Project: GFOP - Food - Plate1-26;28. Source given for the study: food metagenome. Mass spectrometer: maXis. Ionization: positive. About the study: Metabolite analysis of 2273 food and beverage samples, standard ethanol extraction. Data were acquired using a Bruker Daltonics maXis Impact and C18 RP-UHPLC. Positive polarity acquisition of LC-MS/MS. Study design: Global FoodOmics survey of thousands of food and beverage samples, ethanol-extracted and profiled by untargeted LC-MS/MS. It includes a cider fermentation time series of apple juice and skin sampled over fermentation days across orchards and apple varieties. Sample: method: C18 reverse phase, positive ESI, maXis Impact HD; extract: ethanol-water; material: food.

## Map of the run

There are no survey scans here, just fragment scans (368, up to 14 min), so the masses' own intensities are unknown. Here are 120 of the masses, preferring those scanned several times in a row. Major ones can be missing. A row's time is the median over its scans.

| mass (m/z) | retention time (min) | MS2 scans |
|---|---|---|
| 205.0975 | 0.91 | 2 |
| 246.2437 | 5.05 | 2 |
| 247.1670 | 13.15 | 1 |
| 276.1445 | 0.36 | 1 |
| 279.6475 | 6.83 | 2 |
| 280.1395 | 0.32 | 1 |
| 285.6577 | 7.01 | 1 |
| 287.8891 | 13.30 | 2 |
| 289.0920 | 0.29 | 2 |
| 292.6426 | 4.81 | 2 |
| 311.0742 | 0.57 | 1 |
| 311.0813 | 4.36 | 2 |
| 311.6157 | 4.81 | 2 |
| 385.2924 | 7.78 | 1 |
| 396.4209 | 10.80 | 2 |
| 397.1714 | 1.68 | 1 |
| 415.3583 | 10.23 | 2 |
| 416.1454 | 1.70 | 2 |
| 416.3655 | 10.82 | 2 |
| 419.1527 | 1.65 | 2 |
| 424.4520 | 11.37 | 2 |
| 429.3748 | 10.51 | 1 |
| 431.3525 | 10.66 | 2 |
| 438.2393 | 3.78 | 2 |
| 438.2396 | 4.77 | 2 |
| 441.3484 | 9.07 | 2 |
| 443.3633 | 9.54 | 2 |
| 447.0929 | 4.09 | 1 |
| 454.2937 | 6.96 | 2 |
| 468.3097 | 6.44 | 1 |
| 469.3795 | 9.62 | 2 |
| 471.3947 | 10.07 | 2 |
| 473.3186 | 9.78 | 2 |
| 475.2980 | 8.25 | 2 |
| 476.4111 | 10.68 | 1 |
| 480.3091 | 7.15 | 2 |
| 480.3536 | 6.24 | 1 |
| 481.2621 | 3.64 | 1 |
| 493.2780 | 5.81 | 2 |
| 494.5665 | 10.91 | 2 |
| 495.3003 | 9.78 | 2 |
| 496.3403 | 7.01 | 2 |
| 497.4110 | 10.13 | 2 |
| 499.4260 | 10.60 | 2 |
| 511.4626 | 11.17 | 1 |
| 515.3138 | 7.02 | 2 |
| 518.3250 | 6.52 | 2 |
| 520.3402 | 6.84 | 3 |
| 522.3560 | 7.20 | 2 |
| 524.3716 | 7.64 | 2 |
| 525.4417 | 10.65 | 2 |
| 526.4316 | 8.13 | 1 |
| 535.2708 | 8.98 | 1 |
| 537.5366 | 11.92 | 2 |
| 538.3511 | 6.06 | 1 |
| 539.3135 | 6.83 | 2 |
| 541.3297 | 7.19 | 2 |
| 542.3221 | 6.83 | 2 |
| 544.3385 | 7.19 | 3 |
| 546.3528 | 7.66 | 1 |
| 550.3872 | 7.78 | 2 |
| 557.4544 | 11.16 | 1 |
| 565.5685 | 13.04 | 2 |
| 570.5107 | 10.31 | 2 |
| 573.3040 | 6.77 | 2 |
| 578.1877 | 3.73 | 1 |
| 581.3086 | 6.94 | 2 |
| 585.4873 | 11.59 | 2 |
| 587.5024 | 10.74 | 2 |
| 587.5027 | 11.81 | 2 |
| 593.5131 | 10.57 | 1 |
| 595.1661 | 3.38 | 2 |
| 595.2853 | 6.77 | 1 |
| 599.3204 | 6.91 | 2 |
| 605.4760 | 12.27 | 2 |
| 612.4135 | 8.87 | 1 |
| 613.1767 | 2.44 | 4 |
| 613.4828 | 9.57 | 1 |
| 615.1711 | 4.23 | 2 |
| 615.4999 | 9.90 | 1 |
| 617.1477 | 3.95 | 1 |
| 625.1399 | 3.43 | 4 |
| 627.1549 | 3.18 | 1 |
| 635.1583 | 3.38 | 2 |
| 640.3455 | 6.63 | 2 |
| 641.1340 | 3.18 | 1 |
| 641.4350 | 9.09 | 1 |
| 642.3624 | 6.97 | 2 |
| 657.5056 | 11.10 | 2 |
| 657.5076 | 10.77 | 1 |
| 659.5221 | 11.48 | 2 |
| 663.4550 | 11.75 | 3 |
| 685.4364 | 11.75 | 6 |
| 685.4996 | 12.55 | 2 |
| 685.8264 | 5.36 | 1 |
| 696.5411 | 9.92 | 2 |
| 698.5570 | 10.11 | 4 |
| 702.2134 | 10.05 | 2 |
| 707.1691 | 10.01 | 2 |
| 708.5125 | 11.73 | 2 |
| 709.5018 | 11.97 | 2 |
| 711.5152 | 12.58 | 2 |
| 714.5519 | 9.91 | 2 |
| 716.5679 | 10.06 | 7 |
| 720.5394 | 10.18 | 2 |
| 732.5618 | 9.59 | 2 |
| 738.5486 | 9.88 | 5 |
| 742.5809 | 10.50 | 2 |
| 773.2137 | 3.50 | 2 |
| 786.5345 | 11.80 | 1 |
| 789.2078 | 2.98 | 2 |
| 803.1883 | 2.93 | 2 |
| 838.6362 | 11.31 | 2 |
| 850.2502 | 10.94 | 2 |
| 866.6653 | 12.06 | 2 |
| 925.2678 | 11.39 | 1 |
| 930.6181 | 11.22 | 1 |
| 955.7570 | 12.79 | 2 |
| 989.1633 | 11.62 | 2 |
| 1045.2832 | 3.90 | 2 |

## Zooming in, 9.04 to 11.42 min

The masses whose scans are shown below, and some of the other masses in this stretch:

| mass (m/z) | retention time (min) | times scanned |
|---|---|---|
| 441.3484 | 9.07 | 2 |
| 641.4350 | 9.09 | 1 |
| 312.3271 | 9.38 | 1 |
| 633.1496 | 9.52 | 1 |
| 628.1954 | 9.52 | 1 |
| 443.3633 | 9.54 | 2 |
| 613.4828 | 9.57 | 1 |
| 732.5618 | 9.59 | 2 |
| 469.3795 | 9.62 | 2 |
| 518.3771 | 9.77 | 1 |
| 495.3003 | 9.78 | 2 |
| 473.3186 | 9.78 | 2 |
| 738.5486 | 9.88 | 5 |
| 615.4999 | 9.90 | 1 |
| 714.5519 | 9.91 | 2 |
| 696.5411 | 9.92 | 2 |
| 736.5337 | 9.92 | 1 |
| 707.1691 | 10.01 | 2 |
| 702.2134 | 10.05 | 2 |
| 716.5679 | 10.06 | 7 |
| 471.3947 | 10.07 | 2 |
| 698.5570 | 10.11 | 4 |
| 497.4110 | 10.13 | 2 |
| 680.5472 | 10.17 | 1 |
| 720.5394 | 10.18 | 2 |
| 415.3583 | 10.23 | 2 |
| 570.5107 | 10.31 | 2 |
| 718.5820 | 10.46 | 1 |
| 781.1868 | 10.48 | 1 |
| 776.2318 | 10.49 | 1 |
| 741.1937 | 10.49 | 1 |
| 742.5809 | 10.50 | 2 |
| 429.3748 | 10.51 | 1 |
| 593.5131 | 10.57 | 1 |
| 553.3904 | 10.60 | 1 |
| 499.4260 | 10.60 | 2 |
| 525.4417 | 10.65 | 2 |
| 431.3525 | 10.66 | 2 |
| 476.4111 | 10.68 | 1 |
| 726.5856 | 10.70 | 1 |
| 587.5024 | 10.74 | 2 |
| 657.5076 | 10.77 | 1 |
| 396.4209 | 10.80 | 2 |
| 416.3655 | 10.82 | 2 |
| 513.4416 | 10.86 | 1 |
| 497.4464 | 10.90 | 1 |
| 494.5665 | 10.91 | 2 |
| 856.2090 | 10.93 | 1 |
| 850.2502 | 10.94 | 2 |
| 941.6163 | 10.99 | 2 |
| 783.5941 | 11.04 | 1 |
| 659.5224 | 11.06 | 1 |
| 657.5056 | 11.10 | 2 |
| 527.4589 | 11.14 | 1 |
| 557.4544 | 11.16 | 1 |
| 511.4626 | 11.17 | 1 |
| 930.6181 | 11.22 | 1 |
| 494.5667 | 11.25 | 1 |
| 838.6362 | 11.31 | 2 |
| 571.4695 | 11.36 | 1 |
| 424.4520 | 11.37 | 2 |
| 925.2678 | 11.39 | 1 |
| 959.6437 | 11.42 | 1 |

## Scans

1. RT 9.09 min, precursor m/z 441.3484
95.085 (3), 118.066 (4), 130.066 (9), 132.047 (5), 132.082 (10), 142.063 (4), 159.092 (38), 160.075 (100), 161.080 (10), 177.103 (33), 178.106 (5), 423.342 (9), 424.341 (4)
Probably FA 18:1 amide of serotonin, C28H44N2O2, as [M+H]+. Estimated probability 0.71.
Peak assignments: 130.066 C9H8N+; 159.092 C10H11N2+; 160.075 C10H10NO+; 177.103 C10H13N2O+

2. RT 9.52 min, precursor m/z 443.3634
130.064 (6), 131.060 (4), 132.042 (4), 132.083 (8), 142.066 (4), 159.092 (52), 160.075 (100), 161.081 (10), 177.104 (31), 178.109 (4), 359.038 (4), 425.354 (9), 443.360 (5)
Tentatively C18 0 N-Acyl Serotonin, CCCCCCCCCCCCCCCCCC(=O)NCCc1c[nH]c2ccc(O)cc12 or a related isomer (C28H46N2O2, [M+H]+). Estimated probability 0.63. Likely class: Indoles and derivatives.
Peak assignments: 130.064 C9H8N+; 131.060 C8H7N2+; 142.066 C10H8N+; 159.092 C10H11N2+; 160.075 C10H10NO+; 425.354 C28H45N2O+ (loss of H2O); 443.360 C28H47N2O2+ precursor

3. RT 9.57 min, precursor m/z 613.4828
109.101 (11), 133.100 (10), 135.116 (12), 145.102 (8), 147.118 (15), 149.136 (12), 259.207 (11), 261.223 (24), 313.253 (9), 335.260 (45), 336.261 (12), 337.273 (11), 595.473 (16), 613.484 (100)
The ion is C39H65O5+. A better scan would help confirm this.

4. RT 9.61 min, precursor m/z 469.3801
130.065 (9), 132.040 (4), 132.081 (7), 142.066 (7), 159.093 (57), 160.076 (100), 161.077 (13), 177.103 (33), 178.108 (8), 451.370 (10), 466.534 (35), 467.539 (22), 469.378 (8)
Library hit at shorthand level: FA 20:1 amide of serotonin | C30H48N2O2 | [M+H]+. The chain is known only by its carbons and double bonds.
Peak assignments: 130.065 C9H8N+; 132.081 C9H10N+; 160.076 C10H10NO+; 451.370 C30H47N2O+ (loss of H2O); 469.378 C30H49N2O2+ precursor

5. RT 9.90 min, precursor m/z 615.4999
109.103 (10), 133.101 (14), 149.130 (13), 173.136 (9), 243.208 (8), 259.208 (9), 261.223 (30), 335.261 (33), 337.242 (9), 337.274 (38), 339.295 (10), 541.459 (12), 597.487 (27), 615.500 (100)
The ion is C39H67O5+. A better scan would help confirm this.

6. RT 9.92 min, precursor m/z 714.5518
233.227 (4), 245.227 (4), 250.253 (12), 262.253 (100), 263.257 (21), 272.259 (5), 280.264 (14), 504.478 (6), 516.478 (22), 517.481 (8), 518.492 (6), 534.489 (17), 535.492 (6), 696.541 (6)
A weak lead: HexCer 34:2;O3, C40H75NO9, [M+H]+. Estimated probability 0.53.
Peak assignments: 233.227 C17H29+; 250.253 C17H32N+; 262.253 C18H32N+; 272.259 C16H34NO2+; 280.264 C18H34NO+; 504.478 C33H62NO2+; 516.478 C34H62NO2+ (loss of C6H14O7); 518.492 C34H64NO2+ (loss of C6H12O7); 534.489 C34H64NO3+ (loss of C6H12O6); 696.541 C40H74NO8+ (loss of H2O)

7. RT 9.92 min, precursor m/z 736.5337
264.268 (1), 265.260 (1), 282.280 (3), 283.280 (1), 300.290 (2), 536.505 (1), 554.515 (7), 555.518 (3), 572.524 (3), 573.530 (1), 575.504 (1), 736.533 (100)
Comes out with scan 6, and together they fit one molecule, C40H75NO9, as [M+H]+ there and [M+Na]+ here. Going by this scan only: Best ion formula, uncertain: C42H74NO9+. A better scan would help confirm this. Estimated probability 0.67.
Peak assignments: 264.268 C18H34N+; 282.280 C18H36NO+; 300.290 C18H38NO2+; 536.505 C34H66NO3+; 554.515 C34H68NO4+ (loss of C8H6O5); 572.524 C34H70NO5+ (loss of C8H4O4); 575.504 C37H67O4+ (loss of C5H7NO5); 736.533 C42H74NO9+ precursor

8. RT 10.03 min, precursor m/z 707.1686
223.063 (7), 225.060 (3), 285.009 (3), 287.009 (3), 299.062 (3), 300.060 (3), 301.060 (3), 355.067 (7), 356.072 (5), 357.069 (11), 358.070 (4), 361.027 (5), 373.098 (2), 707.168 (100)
Likely siloxane background ion. A better scan would help confirm this. Estimated probability 0.93.

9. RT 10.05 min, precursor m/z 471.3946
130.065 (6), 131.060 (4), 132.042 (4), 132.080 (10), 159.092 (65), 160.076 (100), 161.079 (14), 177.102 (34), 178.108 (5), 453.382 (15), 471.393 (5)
[M+H]+ of C30H50N2O2. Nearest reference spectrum N-arachinoyl-5-hydroxytryptamide, c1cc2[nH]cc(CCNC(=O)CCCCCCCCCCCCCCCCCCC)c2cc1O; the fit is partial, so an isomer is as likely. Chain isomers are possible.
Peak assignments: 130.065 C9H8N+; 159.092 C10H11N2+; 160.076 C10H10NO+; 177.102 C10H13N2O+; 453.382 C30H49N2O+ (loss of H2O); 471.393 C30H51N2O2+ precursor

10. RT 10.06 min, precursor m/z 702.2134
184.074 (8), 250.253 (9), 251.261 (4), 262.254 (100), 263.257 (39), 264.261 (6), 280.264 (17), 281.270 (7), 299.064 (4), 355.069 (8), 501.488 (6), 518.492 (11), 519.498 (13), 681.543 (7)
Likely siloxane background ion. A better scan would help confirm this. Estimated probability 0.93.

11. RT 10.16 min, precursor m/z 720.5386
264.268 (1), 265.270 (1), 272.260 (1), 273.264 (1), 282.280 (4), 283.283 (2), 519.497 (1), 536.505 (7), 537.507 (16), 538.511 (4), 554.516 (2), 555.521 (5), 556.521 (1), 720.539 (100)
The ion is C40H75NNaO8+. Another ion of the same compound would help confirm this.

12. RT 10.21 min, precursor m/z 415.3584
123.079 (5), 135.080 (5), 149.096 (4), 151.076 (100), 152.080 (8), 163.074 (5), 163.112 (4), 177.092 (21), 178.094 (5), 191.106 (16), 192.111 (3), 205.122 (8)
Best ion formula, uncertain: C28H47O2+. Estimated probability 0.87. Likely class: Prenol lipids.
Peak assignments: 123.079 C8H11O+; 135.080 C9H11O+; 149.096 C10H13O+; 151.076 C9H11O2+; 191.106 C12H15O2+; 205.122 C13H17O2+
Ranked candidates for C28H46O2 [M+H]+: CC(C)=CCCC(C)CCCC(C)CCCC1(C)CCc2cc(O)c(C)c(C)c2O1, p=0.28; CC(C)=CCCC(C)CCCC(C)CCCC1(C)CCc2c(C)c(O)cc(C)c2O1, p=0.13; something else, p=0.59

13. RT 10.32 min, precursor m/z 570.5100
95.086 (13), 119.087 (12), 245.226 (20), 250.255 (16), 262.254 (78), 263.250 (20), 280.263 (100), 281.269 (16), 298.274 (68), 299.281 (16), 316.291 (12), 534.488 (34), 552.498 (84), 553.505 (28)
Ion C34H68NO5+, likely [M+H]+ of C34H67NO5; structure open. Estimated probability 0.99.
Peak assignments: 95.086 C7H11+; 119.087 C9H11+; 245.226 C18H29+; 262.254 C18H32N+; 280.263 C18H34NO+; 298.274 C18H36NO2+; 534.488 C34H64NO3+ (loss of 2 H2O); 552.498 C34H66NO4+ (loss of H2O)

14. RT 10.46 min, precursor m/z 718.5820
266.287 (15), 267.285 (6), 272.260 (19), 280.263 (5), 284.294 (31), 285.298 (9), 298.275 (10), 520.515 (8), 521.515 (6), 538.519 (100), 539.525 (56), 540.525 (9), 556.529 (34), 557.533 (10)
Probably HexCer 34:0;O3, C40H79NO9, as [M+H]+. Estimated probability 0.76.
Peak assignments: 280.263 C18H34NO+; 284.294 C18H38NO+; 538.519 C34H68NO3+ (loss of C6H12O6); 556.529 C34H70NO4+ (loss of C6H10O5)

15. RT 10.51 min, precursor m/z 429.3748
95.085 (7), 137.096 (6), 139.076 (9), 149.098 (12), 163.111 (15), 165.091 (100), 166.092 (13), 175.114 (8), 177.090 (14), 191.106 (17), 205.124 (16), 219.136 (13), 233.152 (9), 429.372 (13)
Best ion formula, uncertain: C29H49O2+. Estimated probability 0.89. Likely class: Prenol lipids. A better scan would help confirm this.
Peak assignments: 95.085 C7H11+; 137.096 C9H13O+; 139.076 C8H11O2+; 165.091 C10H13O2+; 177.090 C11H13O2+; 191.106 C12H15O2+; 429.372 C29H49O2+ precursor

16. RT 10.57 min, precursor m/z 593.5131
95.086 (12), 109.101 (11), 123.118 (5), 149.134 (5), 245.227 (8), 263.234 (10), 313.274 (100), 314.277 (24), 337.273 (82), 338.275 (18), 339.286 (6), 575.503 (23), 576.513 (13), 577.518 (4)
Best ion formula, uncertain: C37H69O5+.
Peak assignments: 95.086 C7H11+; 109.101 C8H13+; 123.118 C9H15+; 245.227 C18H29+; 313.274 C19H37O3+; 337.273 C21H37O3+; 575.503 C37H67O4+ (loss of H2O); 576.513 C37H68O4+•

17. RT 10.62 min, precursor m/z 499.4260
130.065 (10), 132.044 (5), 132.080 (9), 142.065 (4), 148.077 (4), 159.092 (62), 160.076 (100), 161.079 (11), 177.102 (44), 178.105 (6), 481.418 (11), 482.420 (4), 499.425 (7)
Putatively N-behenoyl-5-hydroxytryptamide (C32H54N2O2, [M+H]+): CCCCCCCCCCCCCCCCCCCCCC(=O)NCCc1c[nH]c2ccc(O)cc12 Chain, branch and double-bond positions are not determined.
Peak assignments: 130.065 C9H8N+; 132.044 C8H6NO+; 132.080 C9H10N+; 142.065 C10H8N+; 148.077 C9H10NO+; 159.092 C10H11N2+; 160.076 C10H10NO+; 177.102 C10H13N2O+; 499.425 C32H55N2O2+ precursor

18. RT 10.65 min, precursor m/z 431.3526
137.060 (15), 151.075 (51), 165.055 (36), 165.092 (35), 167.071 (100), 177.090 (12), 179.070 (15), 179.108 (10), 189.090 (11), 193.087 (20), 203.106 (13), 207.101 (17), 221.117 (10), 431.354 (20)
Ion C28H47O3+, likely [M+H]+ of C28H46O3; structure open. Estimated probability 0.71.
Peak assignments: 137.060 C8H9O2+; 151.075 C9H11O2+; 165.055 C9H9O3+; 165.092 C10H13O2+; 167.071 C9H11O3+; 177.090 C11H13O2+; 179.070 C10H11O3+; 179.108 C11H15O2+; 193.087 C11H13O3+; 203.106 C13H15O2+; 207.101 C12H15O3+; 221.117 C13H17O3+; 431.354 C28H47O3+ precursor
Ranked candidates for C28H46O3 [M+H]+: CC1=C(C)C2=C(CCC(C)(CCCC(C)CCCC(C)CCCC(C)C)O2)C(=O)C1=O, p=0.11; CC(=CCC1=C(O)C(C)=C(C)C(=O)C1=O)CCCC(C)CCCC(C)CCCC(C)C, p=0.06; Cc1c(O)cc2c(c1C)OC(C)(CCCC(C)CCCC(C)CCCC(C)C)CC2=O, p=0.05; Cc1c(O)cc2c(c1C=O)OC(C)(CCCC(C)CCCC(C)CCCC(C)C)CC2, p=0.03; something else, p=0.75

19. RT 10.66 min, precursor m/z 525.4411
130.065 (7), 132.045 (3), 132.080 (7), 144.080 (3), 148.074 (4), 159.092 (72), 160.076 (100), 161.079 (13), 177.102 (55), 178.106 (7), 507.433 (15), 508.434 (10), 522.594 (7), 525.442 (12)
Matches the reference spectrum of FA 24:1 amide of serotonin: C34H56N2O2, ion [M+H]+.
Peak assignments: 130.065 C9H8N+; 132.045 C8H6NO+; 132.080 C9H10N+; 159.092 C10H11N2+; 160.076 C10H10NO+; 177.102 C10H13N2O+; 507.433 C34H55N2O+ (loss of H2O); 525.442 C34H57N2O2+ precursor

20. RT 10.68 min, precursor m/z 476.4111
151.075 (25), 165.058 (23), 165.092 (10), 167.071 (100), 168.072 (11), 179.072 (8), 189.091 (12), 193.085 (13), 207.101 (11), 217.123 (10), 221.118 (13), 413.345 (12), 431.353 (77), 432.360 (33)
Losses from the precursor: C2H7N to 431.353. Ranked ion formulas (unconfirmed): C30H54NO3+, score 0.72. If right, neutral C30H53NO3, [M+H]+. Under C30H54NO3+: fragment formulas: 431.353 C28H47O3+, 217.123 C14H17O2+, 207.101 C12H15O3+, 189.091 C12H13O2+, 167.071 C9H11O3+, 151.075 C9H11O2+. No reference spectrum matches.

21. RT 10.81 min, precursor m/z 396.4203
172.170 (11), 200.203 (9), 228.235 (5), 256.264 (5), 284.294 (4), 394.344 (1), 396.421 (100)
Tentatively N-octyloctadecanamide, CCCCCCCCCCCCCCCCCC(=O)NCCCCCCCC or a related isomer (C26H53NO, [M+H]+). Estimated probability 0.52. Likely class: Fatty Acyls.
Peak assignments: 172.170 C10H22NO+; 256.264 C16H34NO+ (loss of C10H20); 284.294 C18H38NO+ (loss of C8H16); 396.421 C26H54NO+ precursor
Ranked candidates for C26H53NO [M+H]+: N-octyloctadecanamide, CCCCCCCCCCCCCCCCCC(=O)NCCCCCCCC, p=0.13; N-hexadecyldecanamide, CCCCCCCCCCCCCCCCNC(=O)CCCCCCCCC, p=0.12; 16-methyl-N-octylheptadecanamide, CCCCCCCCNC(=O)CCCCCCCCCCCCCCC(C)C, p=0.07; N,N-dioctyldecanamide, CCCCCCCCCC(=O)N(CCCCCCCC)CCCCCCCC, p=0.04; something else, p=0.64

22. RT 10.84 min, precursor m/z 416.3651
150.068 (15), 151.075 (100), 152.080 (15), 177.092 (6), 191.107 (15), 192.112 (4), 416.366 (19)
Ranked ion formulas (unconfirmed): C24H51NO2P+, score 0.09. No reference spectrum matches.

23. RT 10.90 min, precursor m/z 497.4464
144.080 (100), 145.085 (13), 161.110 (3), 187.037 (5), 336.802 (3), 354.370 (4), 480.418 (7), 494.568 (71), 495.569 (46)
Tentatively Tricosanoic acid tryptamide, CCCCCCCCCCCCCCCCCCCCCCC(=O)NCCc1c[nH]c2ccccc12 or a related isomer (C33H56N2O, [M+H]+). Much of the strong signal is not assigned to this ion.

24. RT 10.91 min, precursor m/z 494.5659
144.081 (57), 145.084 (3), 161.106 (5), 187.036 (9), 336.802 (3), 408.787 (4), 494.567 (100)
Best ion formula, uncertain: C34H72N+.

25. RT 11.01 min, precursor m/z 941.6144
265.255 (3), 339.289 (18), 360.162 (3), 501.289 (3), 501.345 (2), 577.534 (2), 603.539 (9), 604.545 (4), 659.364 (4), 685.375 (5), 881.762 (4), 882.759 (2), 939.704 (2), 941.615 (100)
Ion C51H90O13P+, likely [M+H]+ of C51H89O13P; structure open.

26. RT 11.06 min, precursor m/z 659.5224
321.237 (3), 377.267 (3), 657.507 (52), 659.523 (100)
The ion is C39H72NaO6+.

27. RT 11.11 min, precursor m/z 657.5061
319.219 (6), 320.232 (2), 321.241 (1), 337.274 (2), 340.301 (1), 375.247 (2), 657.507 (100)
The ion is C39H70NaO6+. A better scan would help confirm this.

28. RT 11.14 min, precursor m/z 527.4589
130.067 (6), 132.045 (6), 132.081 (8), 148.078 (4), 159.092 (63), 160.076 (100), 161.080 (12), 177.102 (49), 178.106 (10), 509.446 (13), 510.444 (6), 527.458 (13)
Likely N-lignoceroyl-5-hydroxytryptamide, CCCCCCCCCCCCCCCCCCCCCCCC(=O)NCCc1c[nH]c2ccc(O)cc12 or a close isomer (C34H58N2O2, [M+H]+). Estimated probability 0.79.
Peak assignments: 132.045 C8H6NO+; 132.081 C9H10N+; 159.092 C10H11N2+; 160.076 C10H10NO+; 177.102 C10H13N2O+; 509.446 C34H57N2O+ (loss of H2O); 527.458 C34H59N2O2+ precursor

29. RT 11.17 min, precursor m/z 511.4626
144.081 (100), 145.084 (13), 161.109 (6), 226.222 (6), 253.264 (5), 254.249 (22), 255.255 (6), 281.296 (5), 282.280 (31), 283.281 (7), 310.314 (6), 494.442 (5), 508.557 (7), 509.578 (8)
Likely tryptamine-C24:0, CCCCCCCCCCCCCCCCCCCCCCCC(=O)NCCc1c[nH]c2ccccc12 or a close isomer (C34H58N2O, [M+H]+). Estimated probability 0.73.
Peak assignments: 144.081 C10H10N+; 253.264 C16H33N2+; 254.249 C16H32NO+; 282.280 C18H36NO+

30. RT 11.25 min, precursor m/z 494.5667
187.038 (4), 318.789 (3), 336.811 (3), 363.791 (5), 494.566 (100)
Best ion formula, uncertain: C34H72N+.

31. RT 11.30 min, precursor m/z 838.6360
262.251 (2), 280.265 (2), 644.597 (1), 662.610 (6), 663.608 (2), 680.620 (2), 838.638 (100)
Probably HexCer 40:1;O4, C46H89NO10, as [M+Na]+. Another ion of the same compound would help confirm this. Estimated probability 0.72.
Peak assignments: 262.251 C16H33NNa+; 662.610 C42H80NO4+ (loss of C4H9NaO6); 680.620 C42H82NO5+ (loss of C4H7NaO5); 838.638 C46H89NNaO10+ precursor

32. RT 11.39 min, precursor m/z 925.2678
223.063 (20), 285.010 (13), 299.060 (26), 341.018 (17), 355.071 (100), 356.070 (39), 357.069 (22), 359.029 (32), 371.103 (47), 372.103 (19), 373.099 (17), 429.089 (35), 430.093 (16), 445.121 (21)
Likely siloxane background ion. Estimated probability 0.95.

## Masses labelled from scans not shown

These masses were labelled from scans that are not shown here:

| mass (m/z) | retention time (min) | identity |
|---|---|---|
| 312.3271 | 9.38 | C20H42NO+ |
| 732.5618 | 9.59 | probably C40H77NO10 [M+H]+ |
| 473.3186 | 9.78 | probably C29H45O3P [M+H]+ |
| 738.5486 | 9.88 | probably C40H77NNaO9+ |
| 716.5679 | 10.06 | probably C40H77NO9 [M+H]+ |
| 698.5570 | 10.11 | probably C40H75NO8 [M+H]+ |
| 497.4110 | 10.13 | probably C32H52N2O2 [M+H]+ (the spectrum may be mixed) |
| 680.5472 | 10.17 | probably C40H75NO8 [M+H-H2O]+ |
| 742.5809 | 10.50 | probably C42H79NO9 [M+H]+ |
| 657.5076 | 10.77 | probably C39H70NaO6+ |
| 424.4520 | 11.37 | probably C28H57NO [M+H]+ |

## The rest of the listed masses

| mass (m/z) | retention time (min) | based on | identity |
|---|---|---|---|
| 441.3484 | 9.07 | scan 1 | likely FA 18:1 amide of serotonin, C28H44N2O2 [M+H]+ |
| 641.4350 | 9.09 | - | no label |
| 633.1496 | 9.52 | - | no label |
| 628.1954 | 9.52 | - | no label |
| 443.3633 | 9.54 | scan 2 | tentatively C18 0 N-Acyl Serotonin or an isomer, C28H46N2O2 [M+H]+ |
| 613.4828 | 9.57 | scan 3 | probably C39H65O5+ |
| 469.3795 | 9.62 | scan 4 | putatively FA 20:1 amide of serotonin, C30H48N2O2 [M+H]+ |
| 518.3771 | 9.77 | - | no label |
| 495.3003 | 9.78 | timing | probably [M+Na]+ of the molecule that gives 473.3186 (C29H45O3P) |
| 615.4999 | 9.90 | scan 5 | probably C39H67O5+ |
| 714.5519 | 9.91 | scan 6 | tentatively HexCer 34:2;O3, C40H75NO9 [M+H]+ |
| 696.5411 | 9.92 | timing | probably [M+H-H2O]+ of the molecule that gives 714.5519 (tentatively HexCer 34:2;O3) |
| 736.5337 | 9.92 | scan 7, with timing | tentatively C42H74NO9+, though it may just be [M+Na]+ of the molecule that gives 714.5519 (tentatively HexCer 34:2;O3) |
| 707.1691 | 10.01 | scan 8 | probably a siloxane background ion |
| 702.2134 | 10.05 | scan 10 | probably a siloxane background ion |
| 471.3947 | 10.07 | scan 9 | tentatively N-arachinoyl-5-hydroxytryptamide or an isomer, C30H50N2O2 [M+H]+ |
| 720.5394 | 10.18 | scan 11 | probably C40H75NNaO8+ |
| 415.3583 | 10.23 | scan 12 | tentatively C28H47O2+ |
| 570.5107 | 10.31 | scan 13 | probably C34H67NO5 [M+H]+ |
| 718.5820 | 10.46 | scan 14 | likely HexCer 34:0;O3, C40H79NO9 [M+H]+ |
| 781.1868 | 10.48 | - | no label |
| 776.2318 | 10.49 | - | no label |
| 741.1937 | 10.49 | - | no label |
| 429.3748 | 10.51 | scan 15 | tentatively C29H49O2+ |
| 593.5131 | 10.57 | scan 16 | tentatively C37H69O5+ |
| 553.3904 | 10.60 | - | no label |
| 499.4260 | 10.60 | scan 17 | putatively N-behenoyl-5-hydroxytryptamide or an isomer, C32H54N2O2 [M+H]+ |
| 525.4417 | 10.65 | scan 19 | putatively FA 24:1 amide of serotonin, C34H56N2O2 [M+H]+ |
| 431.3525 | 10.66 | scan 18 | probably C28H46O3 [M+H]+ |
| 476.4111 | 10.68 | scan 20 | no label |
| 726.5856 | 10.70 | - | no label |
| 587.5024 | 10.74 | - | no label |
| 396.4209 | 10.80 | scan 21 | tentatively N-octyloctadecanamide or an isomer, C26H53NO [M+H]+, usually a lab contaminant |
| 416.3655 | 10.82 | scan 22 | no label |
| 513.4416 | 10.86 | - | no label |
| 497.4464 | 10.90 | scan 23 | tentatively Tricosanoic acid tryptamide or an isomer, C33H56N2O [M+H]+ (the spectrum may be mixed) |
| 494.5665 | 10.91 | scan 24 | tentatively C34H72N+ |
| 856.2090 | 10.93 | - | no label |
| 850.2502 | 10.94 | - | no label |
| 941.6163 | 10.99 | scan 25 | probably C51H89O13P [M+H]+ |
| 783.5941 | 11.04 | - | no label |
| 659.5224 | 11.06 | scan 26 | probably C39H72NaO6+ |
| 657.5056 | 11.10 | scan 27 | probably C39H70NaO6+ |
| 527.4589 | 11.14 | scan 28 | likely N-lignoceroyl-5-hydroxytryptamide or an isomer, C34H58N2O2 [M+H]+ |
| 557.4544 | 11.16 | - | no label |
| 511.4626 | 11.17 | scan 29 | likely tryptamine-C24:0 or an isomer, C34H58N2O [M+H]+ |
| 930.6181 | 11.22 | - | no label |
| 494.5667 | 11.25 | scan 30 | tentatively C34H72N+ |
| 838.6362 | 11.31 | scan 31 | likely HexCer 40:1;O4, C46H89NO10 [M+Na]+ |
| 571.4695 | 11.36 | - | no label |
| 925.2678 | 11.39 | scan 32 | probably a siloxane background ion |
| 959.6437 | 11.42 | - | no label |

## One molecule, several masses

- At 9.78 min, 2 masses probably come from one molecule, C29H45O3P: 473.3186 [M+H]+ and 495.3003 [M+Na]+.
- At 9.91 min, 2 masses probably come from one molecule, tentatively HexCer 34:2;O3 (C40H75NO9): 714.5519 [M+H]+ and 696.5411 [M+H-H2O]+.